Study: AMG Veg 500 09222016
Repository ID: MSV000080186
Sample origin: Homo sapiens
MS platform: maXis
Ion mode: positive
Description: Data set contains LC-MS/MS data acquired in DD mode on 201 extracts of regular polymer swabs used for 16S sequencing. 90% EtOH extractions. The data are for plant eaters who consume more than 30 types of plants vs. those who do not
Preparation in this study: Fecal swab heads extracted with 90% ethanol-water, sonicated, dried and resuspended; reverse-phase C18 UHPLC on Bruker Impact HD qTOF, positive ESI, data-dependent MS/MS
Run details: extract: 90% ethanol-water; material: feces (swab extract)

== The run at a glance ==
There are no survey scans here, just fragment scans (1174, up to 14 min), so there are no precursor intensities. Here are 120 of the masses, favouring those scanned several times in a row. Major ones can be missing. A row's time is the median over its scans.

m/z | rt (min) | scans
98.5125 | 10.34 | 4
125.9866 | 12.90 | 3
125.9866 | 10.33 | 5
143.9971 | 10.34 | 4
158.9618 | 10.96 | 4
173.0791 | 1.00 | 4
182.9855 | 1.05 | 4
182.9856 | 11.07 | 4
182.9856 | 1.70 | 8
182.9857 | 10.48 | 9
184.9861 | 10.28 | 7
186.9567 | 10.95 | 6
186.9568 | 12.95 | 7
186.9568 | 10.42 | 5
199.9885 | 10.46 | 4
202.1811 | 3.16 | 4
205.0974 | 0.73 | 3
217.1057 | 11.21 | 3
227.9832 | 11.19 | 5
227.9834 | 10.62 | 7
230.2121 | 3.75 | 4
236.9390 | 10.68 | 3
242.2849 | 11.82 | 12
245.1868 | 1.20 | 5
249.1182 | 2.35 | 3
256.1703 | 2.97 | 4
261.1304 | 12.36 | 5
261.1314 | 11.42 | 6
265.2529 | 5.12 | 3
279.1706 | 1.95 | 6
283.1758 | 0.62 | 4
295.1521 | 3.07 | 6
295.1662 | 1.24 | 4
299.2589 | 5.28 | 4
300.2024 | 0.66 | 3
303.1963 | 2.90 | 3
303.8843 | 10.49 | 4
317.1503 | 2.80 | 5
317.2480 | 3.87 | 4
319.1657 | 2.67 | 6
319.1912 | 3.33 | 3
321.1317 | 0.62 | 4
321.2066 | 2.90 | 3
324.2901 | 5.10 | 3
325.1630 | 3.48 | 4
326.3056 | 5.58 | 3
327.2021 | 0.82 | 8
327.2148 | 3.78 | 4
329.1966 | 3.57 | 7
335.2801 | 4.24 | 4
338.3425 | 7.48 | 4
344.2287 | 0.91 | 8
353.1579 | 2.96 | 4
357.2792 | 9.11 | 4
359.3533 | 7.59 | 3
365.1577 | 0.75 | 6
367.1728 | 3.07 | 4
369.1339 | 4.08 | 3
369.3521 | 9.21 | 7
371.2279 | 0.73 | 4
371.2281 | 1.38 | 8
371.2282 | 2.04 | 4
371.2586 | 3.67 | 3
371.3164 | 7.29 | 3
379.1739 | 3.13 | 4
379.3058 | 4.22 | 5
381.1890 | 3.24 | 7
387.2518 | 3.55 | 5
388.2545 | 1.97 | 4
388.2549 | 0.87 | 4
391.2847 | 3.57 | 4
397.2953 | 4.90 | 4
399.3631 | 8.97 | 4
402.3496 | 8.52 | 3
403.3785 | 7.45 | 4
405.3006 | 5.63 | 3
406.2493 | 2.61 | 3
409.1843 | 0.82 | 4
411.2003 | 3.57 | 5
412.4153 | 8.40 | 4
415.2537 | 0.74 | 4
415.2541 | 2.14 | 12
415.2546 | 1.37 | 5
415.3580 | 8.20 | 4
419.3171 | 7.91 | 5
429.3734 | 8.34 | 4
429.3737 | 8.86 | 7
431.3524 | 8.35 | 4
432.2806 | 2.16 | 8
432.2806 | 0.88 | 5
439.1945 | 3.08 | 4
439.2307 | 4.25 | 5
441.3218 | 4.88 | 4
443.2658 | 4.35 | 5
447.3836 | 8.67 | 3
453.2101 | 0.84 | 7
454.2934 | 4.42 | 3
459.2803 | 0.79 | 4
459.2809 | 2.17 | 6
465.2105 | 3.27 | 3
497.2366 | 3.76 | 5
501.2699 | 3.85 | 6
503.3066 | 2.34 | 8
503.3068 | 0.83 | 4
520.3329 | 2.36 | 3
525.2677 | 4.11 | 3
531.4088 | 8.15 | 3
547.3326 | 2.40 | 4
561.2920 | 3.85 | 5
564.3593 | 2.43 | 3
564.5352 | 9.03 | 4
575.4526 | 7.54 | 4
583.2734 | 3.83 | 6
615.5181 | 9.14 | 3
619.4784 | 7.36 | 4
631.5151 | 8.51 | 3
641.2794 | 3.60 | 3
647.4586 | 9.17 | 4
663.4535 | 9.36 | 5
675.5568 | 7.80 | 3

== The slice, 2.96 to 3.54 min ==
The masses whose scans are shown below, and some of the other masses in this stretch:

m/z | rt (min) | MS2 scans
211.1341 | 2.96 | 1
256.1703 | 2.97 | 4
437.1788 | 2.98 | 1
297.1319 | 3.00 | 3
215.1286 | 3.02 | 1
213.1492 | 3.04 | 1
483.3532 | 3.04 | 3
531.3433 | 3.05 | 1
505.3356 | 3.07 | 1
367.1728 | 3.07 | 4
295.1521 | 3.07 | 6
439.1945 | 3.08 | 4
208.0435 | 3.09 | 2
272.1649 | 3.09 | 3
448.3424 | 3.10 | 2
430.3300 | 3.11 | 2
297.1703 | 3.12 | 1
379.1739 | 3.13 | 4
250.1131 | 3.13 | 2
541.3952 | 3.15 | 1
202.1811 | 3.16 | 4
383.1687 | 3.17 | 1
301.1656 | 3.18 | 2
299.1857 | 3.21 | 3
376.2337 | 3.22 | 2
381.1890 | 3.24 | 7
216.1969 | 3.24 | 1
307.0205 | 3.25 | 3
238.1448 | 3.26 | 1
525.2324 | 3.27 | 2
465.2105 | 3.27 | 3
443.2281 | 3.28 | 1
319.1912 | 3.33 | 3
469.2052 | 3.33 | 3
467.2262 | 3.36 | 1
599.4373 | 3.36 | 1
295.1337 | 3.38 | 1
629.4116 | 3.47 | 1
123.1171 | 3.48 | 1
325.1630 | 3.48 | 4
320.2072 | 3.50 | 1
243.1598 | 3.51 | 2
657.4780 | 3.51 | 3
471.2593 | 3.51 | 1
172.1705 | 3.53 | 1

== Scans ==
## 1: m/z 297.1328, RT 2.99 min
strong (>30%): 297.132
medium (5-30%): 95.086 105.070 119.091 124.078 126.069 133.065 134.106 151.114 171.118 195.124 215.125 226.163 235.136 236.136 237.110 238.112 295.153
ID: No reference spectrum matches. Formula: undetermined. Fragments with one fitting formula: 105.070 C8H9+, 95.086 C7H11+.

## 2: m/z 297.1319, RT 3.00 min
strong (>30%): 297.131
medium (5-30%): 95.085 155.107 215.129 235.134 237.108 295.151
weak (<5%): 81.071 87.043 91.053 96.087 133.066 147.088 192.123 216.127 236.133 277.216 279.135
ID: Composition C13H22NaO6+; not identified further. A better scan would help confirm this.

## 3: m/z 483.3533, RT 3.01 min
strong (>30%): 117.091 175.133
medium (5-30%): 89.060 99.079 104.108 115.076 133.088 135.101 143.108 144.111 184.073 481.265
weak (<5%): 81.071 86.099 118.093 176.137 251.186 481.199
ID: [M+H]+ of C24H50O9, probably PPG (8), CC(O)COC(C)COC(C)COC(C)COC(C)COC(C)COC(C)COC(C)CO.
Peaks: 89.060 C4H9O2+ from *COC(C)CO; 115.076 C6H11O2+; 117.091 C6H13O2+; 175.133 C9H19O3+
Ranked candidates for C24H50O9 [M+H]+: PPG (8), CC(O)COC(C)COC(C)COC(C)COC(C)COC(C)COC(C)COC(C)CO: 0.82; CC(O)COC(C)COC(C)COC(C)COCC(C)OCC(C)OCC(C)OCC(C)O: 0.04; something else: 0.14

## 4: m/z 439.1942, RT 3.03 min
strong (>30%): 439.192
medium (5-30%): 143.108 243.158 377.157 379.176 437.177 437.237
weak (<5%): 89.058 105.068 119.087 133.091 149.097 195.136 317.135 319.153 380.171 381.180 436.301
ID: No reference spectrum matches. Formula: undetermined. Fragments with one fitting formula: 149.097 C10H13O+.

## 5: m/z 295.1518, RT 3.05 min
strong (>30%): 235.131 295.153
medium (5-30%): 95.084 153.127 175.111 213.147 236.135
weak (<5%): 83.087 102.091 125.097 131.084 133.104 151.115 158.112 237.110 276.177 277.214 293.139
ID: Tentative composition C14H24NaO5+.
Peaks: 125.097 C8H13O+ (C6H11NaO4 lost); 153.127 C10H17O+ (C4H7NaO4 lost); 175.111 C12H15O+; 235.131 C12H20NaO3+ (C2H4O2 lost); 237.110 C11H18NaO4+ (C3H6O lost); 295.153 C14H24NaO5+ (precursor)

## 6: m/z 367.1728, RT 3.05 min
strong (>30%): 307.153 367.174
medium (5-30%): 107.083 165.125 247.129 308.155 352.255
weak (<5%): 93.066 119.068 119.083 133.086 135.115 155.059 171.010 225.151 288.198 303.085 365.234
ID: Tentative composition C17H28NaO7+.
Peaks: 133.086 C6H13O3+; 165.125 C9H18NaO+; 307.153 C15H24NaO5+ (C2H4O2 lost); 367.174 C17H28NaO7+ (precursor)

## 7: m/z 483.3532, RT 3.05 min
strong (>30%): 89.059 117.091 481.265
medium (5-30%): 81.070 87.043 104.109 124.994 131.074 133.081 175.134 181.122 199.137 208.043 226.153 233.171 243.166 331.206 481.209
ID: Tentatively PPG (8), CC(O)COC(C)COC(C)COC(C)COC(C)COC(C)COC(C)COC(C)CO (C24H50O9, [M+H]+).
Peaks: 81.070 C6H9+; 87.043 C4H7O2+; 89.059 C4H9O2+; 117.091 C6H13O2+; 175.134 C9H19O3+; 181.122 C11H17O2+
Ranked candidates for C24H50O9 [M+H]+: PPG (8), CC(O)COC(C)COC(C)COC(C)COC(C)COC(C)COC(C)COC(C)CO: 0.63; CC(O)COC(C)COC(C)COC(C)COCC(C)OCC(C)OCC(C)OCC(C)O: 0.03; something else: 0.34

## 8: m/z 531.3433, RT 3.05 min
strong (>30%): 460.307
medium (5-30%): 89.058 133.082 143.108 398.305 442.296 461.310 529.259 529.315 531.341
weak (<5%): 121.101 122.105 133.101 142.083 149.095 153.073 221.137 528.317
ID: Tentative composition C30H47N2O6+.
Peaks: 149.095 C10H13O+; 398.305 C26H40NO2+ (C4H7NO4 lost); 442.296 C27H40NO4+ (C3H7NO2 lost); 460.307 C27H42NO5+ (C3H5NO lost); 531.341 C30H47N2O6+ (precursor)

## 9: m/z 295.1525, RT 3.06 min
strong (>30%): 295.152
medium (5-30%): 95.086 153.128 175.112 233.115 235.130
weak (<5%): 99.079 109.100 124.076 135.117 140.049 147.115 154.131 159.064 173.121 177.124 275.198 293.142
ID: Tentative composition C14H24NaO5+. A better scan would help confirm this.
Peaks: 95.086 C7H11+; 135.117 C10H15+ (C4H9NaO5 lost); 153.128 C10H17O+ (C4H7NaO4 lost); 159.064 C5H12NaO4+ (C9H12O lost); 175.112 C12H15O+; 177.124 C10H18NaO+ (C4H6O4 lost); 233.115 C12H18NaO3+ (C2H6O2 lost); 235.130 C12H20NaO3+ (C2H4O2 lost); 295.152 C14H24NaO5+ (precursor)

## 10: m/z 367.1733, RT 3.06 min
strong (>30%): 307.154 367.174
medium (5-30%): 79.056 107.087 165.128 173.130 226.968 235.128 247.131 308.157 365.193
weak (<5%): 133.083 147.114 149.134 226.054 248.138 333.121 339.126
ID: Tentative composition C17H28NaO7+.
Peaks: 107.087 C8H11+; 165.128 C11H17O+; 247.131 C13H20NaO3+ (C4H8O4 lost); 307.154 C17H23O5+; 367.174 C17H28NaO7+ (precursor)

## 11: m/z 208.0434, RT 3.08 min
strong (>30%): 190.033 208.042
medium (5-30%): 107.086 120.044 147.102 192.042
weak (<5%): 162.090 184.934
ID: Tentative composition C10H10NO2S+. This spectrum alone may not be enough to confirm it.
Peaks: 120.044 C7H6NO+ (C3H4OS lost); 190.033 C10H8NOS+ (H2O lost); 208.042 C10H10NO2S+ (precursor)
Ranked candidates for C10H9NO2S [M+H]+: Aeruginol, OCc1csc(-c2ccccc2O)n1: 0.16; 4-[4-(hydroxymethyl)-1,3-thiazol-2-yl]phenol, OCc1csc(-c2ccc(O)cc2)n1: 0.04; something else: 0.80

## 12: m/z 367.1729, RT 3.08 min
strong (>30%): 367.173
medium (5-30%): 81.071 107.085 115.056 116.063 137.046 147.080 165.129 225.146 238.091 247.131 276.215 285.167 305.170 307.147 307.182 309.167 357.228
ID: Tentative composition C17H28NaO7+.

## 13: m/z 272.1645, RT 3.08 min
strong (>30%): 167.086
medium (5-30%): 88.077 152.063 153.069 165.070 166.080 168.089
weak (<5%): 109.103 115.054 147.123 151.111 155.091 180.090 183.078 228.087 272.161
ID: Ion C17H22NO2+, likely [M+H]+ of C17H21NO2; structure open. A better scan would help confirm this.
Peaks: 88.077 C4H10NO+ (C13H12O lost); 152.063 C12H8+•; 167.086 C13H11+ (C4H11NO2 lost)
Ranked candidates for C17H21NO2 [M+H]+: Diphenhydramine-N-oxide, C[N+](C)([O-])CCOC(c1ccccc1)c1ccccc1: 0.40; something else: 0.60

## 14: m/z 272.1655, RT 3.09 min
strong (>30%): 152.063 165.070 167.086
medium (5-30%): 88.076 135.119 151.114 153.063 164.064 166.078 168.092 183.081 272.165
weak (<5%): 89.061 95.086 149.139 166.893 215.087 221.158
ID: Ion C17H22NO2+, likely [M+H]+ of C17H21NO2; structure open. A better scan would help confirm this.
Peaks: 88.076 C4H10NO+ (C13H12O lost); 166.078 C13H10+•; 167.086 C13H11+ (C4H11NO2 lost); 183.081 C13H11O+ (C4H11NO lost); 272.165 C17H22NO2+ (precursor)
Ranked candidates for C17H21NO2 [M+H]+: Diphenhydramine-N-oxide, C[N+](C)([O-])CCOC(c1ccccc1)c1ccccc1: 0.40; something else: 0.60

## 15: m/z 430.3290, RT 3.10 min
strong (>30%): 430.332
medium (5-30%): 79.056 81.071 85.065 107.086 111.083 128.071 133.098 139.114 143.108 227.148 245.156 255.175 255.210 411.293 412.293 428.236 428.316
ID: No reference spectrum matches. Formula: undetermined. Fragments with one fitting formula: 128.071 C6H10NO2+, 85.065 C5H9O+, 81.071 C6H9+.

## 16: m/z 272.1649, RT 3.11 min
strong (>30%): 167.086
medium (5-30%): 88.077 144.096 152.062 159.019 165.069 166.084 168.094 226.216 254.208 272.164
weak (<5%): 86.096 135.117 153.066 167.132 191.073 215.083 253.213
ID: Ion C17H22NO2+, likely [M+H]+ of C17H21NO2; structure open.
Peaks: 88.077 C4H10NO+ (C13H12O lost); 152.062 C12H8+•; 167.086 C13H11+ (C4H11NO2 lost); 168.094 C13H12+•; 272.164 C17H22NO2+ (precursor)
Ranked candidates for C17H21NO2 [M+H]+: Diphenhydramine-N-oxide, C[N+](C)([O-])CCOC(c1ccccc1)c1ccccc1: 0.45; something else: 0.55

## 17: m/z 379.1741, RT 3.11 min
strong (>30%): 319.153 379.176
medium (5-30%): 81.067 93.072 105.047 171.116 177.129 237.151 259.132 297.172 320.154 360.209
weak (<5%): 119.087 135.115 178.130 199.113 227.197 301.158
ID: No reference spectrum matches. Formula: undetermined. Precursor loses C2H4O2 to 319.153. Fragments with one fitting formula: 171.116 C13H15+.

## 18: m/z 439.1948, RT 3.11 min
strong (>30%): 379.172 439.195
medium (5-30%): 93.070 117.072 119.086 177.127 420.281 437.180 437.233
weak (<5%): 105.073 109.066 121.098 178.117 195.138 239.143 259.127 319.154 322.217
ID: Tentative composition C20H32NaO9+.
Peaks: 93.070 C7H9+; 109.066 C7H9O+; 119.086 C9H11+; 177.127 C12H17O+; 195.138 C12H19O2+; 239.143 C17H19O+; 319.154 C18H23O5+; 379.172 C18H28NaO7+ (C2H4O2 lost); 439.195 C20H32NaO9+ (precursor)

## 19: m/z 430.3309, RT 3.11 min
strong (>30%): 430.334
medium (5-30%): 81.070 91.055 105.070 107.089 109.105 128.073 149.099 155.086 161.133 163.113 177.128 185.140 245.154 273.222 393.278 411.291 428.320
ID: Tentative composition C27H44NO3+.

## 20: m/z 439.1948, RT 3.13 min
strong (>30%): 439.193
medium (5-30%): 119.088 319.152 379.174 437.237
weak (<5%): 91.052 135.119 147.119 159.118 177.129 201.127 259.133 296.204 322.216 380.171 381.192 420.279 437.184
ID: Tentative composition C20H32NaO9+.
Peaks: 159.118 C12H15+; 201.127 C14H17O+; 319.152 C16H24NaO5+ (C4H8O4 lost); 379.174 C18H28NaO7+ (C2H4O2 lost); 381.192 C20H29O7+; 439.193 C20H32NaO9+ (precursor)

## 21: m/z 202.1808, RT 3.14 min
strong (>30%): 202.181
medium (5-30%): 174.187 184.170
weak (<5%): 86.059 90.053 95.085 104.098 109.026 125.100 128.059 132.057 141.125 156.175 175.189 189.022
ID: Ion C11H24NO2+, likely [M+H]+ of C11H23NO2; structure open. A better scan would help confirm this.
Peaks: 86.059 C4H8NO+ (C7H16O lost); 95.085 C7H11+; 156.175 C10H22N+ (CH2O2 lost); 184.170 C11H22NO+ (H2O lost); 202.181 C11H24NO2+ (precursor)

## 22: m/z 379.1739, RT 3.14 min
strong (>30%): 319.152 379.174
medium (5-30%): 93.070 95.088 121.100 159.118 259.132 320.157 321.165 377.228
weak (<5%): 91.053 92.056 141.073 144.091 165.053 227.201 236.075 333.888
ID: Composition C18H28NaO7+; not identified further. A better scan would help confirm this.

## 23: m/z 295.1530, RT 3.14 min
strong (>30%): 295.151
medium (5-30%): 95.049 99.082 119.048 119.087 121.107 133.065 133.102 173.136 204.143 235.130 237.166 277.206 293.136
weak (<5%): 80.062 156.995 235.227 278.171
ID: Tentative composition C14H24NaO5+. A better scan would help confirm this.

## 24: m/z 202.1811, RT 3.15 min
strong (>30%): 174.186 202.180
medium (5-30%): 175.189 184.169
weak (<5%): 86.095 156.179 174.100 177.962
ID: Ion C11H24NO2+, likely [M+H]+ of C11H23NO2; structure open. A better scan would help confirm this.
Peaks: 174.186 C10H24NO+ (CO lost); 184.169 C11H22NO+ (H2O lost); 202.180 C11H24NO2+ (precursor)

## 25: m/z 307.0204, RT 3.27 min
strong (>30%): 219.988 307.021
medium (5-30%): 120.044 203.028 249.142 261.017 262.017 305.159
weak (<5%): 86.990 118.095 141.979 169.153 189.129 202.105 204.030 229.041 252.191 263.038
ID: Ion C13H11N2O3S2+, likely [M+H]+ of C13H10N2O3S2; structure open. A better scan would help confirm this.
Peaks: 86.990 C3H3OS+; 120.044 C7H6NO+ (C6H5NO2S2 lost); 141.979 C5H4NS2+ (C8H7NO3 lost); 203.028 C10H7N2OS+ (C3H4O2S lost); 219.988 C10H6NOS2+ (C3H5NO2 lost); 307.021 C13H11N2O3S2+ (precursor)
Ranked candidates for C13H10N2O3S2 [M+H]+: O=C(O)C1CSC(c2csc(-c3ccccc3O)n2)=N1: 0.48; C=COc1ccc2nc(C3=NC(C(=O)O)CS3)sc2c1: 0.05; O=C(O)C1CSC(C=Cc2nc3ccc(O)cc3s2)=N1: 0.03; something else: 0.44

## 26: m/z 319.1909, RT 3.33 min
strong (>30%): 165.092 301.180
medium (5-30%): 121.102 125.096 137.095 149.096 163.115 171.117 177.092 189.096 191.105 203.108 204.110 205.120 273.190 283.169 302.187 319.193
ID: Ion C19H27O4+, likely [M+H]+ of C19H26O4; structure open. A better scan would help confirm this.
Peaks: 121.102 C9H13+ (C10H14O4 lost); 125.096 C8H13O+ (C11H14O3 lost); 149.096 C10H13O+ (C9H14O3 lost); 165.092 C10H13O2+ (C9H14O2 lost); 171.117 C13H15+ (C6H12O4 lost); 283.169 C19H23O2+ (2 H2O lost); 301.180 C19H25O3+ (H2O lost); 319.193 C19H27O4+ (precursor)
Ranked candidates for C19H26O4 [M+H]+: Cc1c(C)c2c(c(C)c1O)C=CC(C)(CCCC(C)C(=O)O)O2 (in silico): 0.10; something else: 0.90

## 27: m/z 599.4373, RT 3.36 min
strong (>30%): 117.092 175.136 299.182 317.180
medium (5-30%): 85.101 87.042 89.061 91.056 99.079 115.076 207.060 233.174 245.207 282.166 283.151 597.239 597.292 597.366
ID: Tentatively PPG (10), CC(O)COC(C)COC(C)COC(C)COC(C)COC(C)COC(C)COC(C)COC(C)COC(C)CO (C30H62O11, [M+H]+). Some main peaks are unassigned, so the spectrum may be mixed.

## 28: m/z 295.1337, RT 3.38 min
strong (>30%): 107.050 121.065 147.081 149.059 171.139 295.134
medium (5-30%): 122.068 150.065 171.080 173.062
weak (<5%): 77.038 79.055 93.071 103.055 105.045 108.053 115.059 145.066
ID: Ion C19H19O3+, likely [M+H]+ of C19H18O3; structure open.
Peaks: 77.038 C6H5+; 93.071 C7H9+; 107.050 C7H7O+ (C12H12O2 lost); 121.065 C8H9O+ (C11H10O2 lost); 147.081 C10H11O+ (C9H8O2 lost); 149.059 C9H9O2+ (C10H10O lost); 171.080 C12H11O+ (C7H8O2 lost); 295.134 C19H19O3+ (precursor)

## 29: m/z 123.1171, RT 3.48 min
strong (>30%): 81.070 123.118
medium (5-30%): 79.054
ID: Composition C9H15+; not identified further.
Peaks: 79.054 C6H7+ (C3H8 lost); 81.070 C6H9+ (C3H6 lost); 123.118 C9H15+ (precursor)

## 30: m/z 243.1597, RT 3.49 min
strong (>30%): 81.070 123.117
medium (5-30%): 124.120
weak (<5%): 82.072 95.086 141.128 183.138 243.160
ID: Ion C13H23O4+, likely [M+H]+ of C13H22O4; structure open.
Peaks: 81.070 C6H9+ (C7H14O4 lost); 123.117 C9H15+ (C4H8O4 lost); 243.160 C13H23O4+ (precursor)

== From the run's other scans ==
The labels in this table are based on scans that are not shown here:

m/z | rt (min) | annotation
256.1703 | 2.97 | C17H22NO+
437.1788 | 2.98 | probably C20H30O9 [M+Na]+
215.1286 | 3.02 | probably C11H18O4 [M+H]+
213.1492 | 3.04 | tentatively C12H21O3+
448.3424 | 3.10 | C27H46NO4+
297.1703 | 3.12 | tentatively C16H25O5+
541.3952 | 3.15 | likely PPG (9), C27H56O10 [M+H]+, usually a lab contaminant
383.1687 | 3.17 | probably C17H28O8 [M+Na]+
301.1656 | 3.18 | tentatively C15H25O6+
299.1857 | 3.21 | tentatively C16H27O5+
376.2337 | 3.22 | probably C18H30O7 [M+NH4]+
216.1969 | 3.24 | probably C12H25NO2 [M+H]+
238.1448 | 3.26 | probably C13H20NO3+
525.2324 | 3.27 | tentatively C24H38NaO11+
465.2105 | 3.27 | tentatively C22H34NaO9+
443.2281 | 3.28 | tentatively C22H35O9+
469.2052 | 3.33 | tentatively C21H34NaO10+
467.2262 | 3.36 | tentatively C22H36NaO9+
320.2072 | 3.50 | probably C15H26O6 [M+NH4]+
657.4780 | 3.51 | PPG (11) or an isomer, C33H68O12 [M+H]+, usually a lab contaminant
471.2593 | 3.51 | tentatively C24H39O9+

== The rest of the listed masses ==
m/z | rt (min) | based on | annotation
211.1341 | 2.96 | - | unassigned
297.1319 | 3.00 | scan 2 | probably C13H22NaO6+
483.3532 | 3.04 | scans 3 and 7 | likely PPG (8), C24H50O9 [M+H]+, usually a lab contaminant
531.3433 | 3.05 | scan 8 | tentatively C30H47N2O6+
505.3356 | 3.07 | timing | probably [M+Na]+ of the molecule that gives 483.3532 (likely PPG (8)), usually a lab contaminant
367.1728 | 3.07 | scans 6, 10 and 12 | tentatively C17H28NaO7+
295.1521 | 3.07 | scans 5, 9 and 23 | tentatively C14H24NaO5+
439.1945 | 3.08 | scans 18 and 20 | tentatively C20H32NaO9+
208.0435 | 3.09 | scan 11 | tentatively C10H10NO2S+
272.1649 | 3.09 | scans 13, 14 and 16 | probably C17H21NO2 [M+H]+
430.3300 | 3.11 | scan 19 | tentatively C27H44NO3+
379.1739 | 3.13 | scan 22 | probably C18H28NaO7+
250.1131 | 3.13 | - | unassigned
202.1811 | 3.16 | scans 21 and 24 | probably C11H23NO2 [M+H]+
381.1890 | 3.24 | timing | probably [M+Na]+ of the molecule that gives 376.2337 (C18H30O7)
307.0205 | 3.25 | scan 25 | probably C13H10N2O3S2 [M+H]+
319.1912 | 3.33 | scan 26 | probably C19H26O4 [M+H]+
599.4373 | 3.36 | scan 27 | tentatively PPG (10), C30H62O11 [M+H]+ (the spectrum may be mixed), usually a lab contaminant
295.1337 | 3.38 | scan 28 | probably C19H18O3 [M+H]+
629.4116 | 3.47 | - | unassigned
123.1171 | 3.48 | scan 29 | C9H15+
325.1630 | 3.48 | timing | probably [M+Na]+ of the molecule that gives 320.2072 (C15H26O6)
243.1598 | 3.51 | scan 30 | probably C13H22O4 [M+H]+
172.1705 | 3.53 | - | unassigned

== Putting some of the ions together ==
- At 3.04 min, 2 masses probably come from one molecule, likely PPG (8) (C24H50O9), usually a lab contaminant: 483.3532 [M+H]+ and 505.3356 [M+Na]+.
- At 3.22 min, 2 masses probably come from one molecule, C18H30O7: 376.2337 [M+NH4]+ and 381.1890 [M+Na]+.
- At 3.50 min, 2 masses probably come from one molecule, C15H26O6: 320.2072 [M+NH4]+ and 325.1630 [M+Na]+.